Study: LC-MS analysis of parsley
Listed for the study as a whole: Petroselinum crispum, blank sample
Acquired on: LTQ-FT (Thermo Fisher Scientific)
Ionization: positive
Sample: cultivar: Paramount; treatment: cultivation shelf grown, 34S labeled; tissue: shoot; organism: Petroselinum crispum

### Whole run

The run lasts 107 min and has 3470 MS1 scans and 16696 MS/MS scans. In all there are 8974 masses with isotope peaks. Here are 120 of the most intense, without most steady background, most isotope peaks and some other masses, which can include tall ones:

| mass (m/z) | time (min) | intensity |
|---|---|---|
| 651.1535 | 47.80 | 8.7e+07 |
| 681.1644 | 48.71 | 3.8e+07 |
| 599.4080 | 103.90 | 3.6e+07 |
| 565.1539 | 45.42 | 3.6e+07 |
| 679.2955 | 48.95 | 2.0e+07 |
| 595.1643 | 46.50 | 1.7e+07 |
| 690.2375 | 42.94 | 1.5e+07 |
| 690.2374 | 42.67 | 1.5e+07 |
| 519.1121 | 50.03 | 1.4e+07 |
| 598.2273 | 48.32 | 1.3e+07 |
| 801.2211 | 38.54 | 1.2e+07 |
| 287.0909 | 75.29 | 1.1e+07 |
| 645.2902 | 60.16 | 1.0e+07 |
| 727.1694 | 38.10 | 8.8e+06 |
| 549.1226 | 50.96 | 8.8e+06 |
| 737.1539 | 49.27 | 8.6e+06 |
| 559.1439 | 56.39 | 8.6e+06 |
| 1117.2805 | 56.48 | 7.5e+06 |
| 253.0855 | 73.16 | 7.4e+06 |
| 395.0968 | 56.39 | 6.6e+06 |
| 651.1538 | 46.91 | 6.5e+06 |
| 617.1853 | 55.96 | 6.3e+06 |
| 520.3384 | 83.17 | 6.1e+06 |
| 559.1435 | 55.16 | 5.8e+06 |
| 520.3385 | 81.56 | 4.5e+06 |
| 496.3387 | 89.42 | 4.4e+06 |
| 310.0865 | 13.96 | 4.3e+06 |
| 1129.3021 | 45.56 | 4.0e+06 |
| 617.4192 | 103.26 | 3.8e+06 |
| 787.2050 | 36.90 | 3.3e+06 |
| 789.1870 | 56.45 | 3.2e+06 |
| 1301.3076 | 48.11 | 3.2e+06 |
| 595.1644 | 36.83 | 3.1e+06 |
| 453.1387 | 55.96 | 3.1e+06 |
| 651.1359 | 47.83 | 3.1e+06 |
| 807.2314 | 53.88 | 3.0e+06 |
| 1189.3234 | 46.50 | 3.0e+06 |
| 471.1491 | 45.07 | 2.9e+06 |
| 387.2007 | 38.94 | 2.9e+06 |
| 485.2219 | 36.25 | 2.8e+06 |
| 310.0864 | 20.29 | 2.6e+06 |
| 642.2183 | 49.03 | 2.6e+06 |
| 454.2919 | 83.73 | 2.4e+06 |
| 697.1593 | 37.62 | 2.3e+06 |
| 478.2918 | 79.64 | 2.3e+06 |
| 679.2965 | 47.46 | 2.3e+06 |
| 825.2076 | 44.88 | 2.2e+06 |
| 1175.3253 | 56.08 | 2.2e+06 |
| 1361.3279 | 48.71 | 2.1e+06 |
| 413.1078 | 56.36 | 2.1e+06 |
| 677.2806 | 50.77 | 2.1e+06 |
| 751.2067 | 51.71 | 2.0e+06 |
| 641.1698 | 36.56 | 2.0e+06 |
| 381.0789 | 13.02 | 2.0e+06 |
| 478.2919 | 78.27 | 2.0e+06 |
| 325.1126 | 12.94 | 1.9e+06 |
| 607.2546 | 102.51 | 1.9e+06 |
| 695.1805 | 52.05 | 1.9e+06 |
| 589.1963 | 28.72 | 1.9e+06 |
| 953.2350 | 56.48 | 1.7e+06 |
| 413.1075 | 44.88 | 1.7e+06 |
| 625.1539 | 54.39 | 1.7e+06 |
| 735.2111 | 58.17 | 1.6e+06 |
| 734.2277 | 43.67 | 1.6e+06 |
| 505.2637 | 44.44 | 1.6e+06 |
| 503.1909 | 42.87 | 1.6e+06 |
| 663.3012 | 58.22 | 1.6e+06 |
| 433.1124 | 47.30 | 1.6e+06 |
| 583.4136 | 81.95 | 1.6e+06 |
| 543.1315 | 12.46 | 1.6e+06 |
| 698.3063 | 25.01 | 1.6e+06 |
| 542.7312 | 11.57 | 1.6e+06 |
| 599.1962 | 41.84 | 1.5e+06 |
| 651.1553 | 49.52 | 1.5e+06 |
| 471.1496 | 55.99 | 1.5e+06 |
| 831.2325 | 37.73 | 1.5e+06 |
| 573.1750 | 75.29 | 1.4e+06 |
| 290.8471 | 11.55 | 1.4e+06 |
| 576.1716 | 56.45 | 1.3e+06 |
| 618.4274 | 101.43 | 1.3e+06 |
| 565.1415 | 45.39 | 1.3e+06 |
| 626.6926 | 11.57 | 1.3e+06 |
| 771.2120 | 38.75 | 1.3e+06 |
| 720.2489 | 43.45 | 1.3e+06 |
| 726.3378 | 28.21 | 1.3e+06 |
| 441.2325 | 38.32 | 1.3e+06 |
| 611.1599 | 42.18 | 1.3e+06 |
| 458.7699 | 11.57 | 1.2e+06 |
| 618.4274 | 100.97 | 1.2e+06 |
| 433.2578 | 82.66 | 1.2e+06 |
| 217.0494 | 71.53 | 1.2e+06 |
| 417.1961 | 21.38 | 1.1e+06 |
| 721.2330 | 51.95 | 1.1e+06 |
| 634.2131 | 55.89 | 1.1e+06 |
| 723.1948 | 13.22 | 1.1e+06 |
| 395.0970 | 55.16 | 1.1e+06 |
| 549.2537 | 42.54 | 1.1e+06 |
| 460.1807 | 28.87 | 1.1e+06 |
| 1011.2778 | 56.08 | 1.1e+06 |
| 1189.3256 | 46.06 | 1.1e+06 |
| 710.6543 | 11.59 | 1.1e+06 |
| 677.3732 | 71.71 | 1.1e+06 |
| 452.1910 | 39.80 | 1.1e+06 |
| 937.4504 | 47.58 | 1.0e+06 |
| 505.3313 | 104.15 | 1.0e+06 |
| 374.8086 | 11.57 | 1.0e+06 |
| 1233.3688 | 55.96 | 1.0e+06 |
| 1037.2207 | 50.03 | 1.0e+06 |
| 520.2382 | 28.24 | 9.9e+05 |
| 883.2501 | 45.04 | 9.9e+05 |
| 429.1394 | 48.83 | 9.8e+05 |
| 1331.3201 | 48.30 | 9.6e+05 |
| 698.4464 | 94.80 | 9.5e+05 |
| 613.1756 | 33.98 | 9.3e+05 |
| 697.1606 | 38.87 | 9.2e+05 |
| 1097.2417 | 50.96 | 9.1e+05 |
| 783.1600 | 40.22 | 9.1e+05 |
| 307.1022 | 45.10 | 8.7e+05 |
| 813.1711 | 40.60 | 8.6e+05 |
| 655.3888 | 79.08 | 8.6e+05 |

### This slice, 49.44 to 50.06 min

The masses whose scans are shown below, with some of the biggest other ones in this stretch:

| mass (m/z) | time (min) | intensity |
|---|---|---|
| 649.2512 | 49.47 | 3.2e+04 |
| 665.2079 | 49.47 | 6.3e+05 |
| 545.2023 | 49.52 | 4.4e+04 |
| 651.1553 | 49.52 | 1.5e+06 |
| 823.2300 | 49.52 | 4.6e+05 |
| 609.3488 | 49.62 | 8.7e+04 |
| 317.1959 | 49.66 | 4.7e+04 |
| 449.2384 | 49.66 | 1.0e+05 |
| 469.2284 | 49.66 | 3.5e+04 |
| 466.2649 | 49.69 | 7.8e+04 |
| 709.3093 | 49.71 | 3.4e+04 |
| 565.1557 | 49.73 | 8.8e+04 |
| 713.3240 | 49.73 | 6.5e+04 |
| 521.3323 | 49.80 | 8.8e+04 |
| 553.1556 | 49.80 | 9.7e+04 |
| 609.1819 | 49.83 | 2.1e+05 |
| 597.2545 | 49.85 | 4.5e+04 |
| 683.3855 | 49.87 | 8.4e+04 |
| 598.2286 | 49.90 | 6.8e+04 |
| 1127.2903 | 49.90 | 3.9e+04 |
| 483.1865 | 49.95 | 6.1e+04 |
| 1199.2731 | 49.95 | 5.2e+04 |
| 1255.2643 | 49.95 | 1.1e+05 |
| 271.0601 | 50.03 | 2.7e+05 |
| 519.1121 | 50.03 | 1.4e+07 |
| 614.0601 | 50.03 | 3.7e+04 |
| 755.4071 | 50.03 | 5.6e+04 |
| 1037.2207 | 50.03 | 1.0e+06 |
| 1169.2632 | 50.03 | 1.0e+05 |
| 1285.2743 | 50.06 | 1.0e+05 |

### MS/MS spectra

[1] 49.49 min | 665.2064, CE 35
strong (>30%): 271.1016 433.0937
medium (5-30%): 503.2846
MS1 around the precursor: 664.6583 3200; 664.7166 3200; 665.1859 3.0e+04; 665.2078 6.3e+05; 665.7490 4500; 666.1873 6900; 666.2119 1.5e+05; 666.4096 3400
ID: Best ion formula, uncertain: C31H37O16+. A better scan would help confirm this.
Peak formulas, by exact mass:
271.1016: C9H19O9+

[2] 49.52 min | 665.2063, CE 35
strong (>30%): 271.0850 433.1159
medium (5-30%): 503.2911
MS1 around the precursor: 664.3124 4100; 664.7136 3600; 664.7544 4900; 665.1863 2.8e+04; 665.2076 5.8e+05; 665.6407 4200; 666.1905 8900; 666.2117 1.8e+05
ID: Best ion formula, uncertain: C31H37O16+. A better scan would help confirm this. Much of the strong signal is not assigned to this ion.

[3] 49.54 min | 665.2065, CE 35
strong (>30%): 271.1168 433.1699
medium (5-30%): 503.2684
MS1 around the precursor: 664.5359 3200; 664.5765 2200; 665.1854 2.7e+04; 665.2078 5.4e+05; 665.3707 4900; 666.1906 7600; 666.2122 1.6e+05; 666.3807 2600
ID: Best ion formula, uncertain: C31H37O16+. A better scan would help confirm this.
Peak formulas, by exact mass:
271.1168: C13H19O6+
433.1699: C19H29O11+

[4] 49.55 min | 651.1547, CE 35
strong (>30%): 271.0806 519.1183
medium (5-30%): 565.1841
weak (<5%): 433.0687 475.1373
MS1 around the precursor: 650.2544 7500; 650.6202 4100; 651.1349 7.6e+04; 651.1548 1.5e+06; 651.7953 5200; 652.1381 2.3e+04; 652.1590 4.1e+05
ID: Ranked ion formulas (unconfirmed): C40H25F2N2O3S+, score 0.23.

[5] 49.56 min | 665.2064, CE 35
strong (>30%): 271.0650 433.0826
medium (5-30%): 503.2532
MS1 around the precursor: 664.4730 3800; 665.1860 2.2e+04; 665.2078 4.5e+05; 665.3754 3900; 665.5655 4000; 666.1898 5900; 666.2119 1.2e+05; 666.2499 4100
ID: Best ion formula, uncertain: C31H37O16+. A better scan would help confirm this.
Peak formulas, by exact mass:
271.0650: C8H15O10+
433.0826: C13H21O16+

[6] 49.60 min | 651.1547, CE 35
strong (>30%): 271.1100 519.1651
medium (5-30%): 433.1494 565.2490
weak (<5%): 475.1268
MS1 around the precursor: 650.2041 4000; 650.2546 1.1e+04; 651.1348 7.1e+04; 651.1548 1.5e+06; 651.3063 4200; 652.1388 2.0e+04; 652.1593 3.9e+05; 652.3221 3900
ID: Ranked ion formulas (unconfirmed): C33H33O10P2+, score 0.33.

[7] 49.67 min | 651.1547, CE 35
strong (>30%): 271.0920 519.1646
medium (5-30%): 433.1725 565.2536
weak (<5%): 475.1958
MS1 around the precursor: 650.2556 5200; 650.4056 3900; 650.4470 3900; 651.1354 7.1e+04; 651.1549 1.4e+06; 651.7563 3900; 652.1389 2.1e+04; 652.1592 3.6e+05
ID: Ranked ion formulas (unconfirmed): C23H32N4O16P+, score 0.13.

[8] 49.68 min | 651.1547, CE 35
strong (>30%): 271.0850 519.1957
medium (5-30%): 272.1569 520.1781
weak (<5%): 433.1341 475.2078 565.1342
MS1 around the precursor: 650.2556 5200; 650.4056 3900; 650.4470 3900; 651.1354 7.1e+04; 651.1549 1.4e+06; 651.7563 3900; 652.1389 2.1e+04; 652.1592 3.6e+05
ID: Ranked ion formulas (unconfirmed): C23H32N4O16P+, score 0.14.

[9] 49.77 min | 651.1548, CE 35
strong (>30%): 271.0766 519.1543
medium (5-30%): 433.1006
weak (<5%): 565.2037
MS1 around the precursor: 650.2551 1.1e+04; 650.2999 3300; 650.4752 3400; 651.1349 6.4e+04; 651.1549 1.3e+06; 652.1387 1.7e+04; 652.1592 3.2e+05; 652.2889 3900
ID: Ranked ion formulas (unconfirmed): C24H38NaO15P2+, score 0.08.

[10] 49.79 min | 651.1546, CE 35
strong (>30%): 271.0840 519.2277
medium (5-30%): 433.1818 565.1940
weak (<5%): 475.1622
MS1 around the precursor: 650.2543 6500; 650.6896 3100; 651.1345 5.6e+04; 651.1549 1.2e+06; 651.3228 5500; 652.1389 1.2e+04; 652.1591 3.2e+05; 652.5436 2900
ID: Ion C32H31F3KN2O5S+; neutral C32H31F3N2O5S, RDBE 17; structure open.
Peak formulas, by exact mass:
271.0840: C13H16KN2O2+
519.2277: C31H30F3N2O2+
565.1940: C31H28F3N2O5+

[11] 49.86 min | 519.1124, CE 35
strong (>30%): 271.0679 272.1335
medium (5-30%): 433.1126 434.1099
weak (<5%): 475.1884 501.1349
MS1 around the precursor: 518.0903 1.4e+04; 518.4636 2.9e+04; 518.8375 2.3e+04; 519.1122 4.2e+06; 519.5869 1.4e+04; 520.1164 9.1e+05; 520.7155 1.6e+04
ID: Ranked ion formulas (unconfirmed): C18H24N4O12P+, score 0.10. Losses from the precursor: C3H2O3 to 433.1126.

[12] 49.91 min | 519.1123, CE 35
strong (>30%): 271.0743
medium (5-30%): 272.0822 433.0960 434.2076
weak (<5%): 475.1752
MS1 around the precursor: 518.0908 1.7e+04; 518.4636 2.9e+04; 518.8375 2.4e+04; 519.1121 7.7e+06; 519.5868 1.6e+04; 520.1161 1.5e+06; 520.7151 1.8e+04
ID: Ranked ion formulas (unconfirmed): C24H23O13+, score 0.81; C18H24N4O12P+, score 0.11. If right, neutral C24H22O13, [M+H]+.

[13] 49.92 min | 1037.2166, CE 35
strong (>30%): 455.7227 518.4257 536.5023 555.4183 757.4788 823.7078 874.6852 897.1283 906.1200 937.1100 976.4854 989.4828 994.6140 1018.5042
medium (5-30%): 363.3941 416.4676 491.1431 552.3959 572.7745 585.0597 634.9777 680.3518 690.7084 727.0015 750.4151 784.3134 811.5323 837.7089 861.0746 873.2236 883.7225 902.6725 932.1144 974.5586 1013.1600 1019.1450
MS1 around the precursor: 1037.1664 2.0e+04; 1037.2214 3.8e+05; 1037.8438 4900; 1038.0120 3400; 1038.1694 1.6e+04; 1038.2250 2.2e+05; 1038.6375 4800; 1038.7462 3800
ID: Best ion formula, uncertain: C48H45O26+. A better scan would help confirm this. Much of the strong signal is not assigned to this ion.

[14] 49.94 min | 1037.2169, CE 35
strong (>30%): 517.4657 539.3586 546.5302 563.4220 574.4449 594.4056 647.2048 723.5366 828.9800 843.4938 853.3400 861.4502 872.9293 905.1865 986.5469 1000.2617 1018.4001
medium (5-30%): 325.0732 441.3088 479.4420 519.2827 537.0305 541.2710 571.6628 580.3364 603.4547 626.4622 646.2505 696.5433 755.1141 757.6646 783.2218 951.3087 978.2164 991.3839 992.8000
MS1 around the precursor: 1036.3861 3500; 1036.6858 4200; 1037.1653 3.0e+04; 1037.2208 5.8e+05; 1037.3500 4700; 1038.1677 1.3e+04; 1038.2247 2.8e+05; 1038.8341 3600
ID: Best ion formula, uncertain: C48H45O26+. A better scan would help confirm this. Much of the strong signal is not assigned to this ion.

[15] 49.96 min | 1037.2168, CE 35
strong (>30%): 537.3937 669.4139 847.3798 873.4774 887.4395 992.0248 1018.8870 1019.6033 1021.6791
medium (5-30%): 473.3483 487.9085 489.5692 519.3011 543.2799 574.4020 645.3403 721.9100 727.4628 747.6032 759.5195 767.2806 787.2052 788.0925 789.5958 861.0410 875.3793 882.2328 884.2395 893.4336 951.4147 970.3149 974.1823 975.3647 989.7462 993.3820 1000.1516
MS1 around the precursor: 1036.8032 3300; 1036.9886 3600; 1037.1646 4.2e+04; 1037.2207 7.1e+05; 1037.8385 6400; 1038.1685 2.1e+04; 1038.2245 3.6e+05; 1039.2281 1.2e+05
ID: Best ion formula, uncertain: C48H45O26+. A better scan would help confirm this. Much of the strong signal is not assigned to this ion.

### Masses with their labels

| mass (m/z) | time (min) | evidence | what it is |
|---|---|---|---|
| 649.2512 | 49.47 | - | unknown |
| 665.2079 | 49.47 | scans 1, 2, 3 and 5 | tentatively C31H37O16+ |
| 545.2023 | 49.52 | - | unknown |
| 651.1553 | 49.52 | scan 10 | C32H31F3KN2O5S+ |
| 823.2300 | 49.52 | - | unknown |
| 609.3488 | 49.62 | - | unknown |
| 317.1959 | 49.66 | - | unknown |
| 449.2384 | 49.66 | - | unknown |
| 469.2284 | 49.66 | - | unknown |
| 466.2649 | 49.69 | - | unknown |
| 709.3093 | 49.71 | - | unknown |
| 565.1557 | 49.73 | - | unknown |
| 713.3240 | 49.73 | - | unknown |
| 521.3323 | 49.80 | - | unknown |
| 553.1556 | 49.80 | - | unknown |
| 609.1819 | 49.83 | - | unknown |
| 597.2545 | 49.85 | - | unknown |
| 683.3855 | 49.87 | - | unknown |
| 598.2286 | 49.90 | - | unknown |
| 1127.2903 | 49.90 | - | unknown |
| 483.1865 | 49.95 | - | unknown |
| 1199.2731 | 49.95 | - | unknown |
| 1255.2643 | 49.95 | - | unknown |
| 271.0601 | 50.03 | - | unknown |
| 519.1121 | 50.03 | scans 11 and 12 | unknown |
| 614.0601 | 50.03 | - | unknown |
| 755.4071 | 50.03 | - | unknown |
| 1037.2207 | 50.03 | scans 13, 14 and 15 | tentatively C48H45O26+ (the spectrum may be mixed) |
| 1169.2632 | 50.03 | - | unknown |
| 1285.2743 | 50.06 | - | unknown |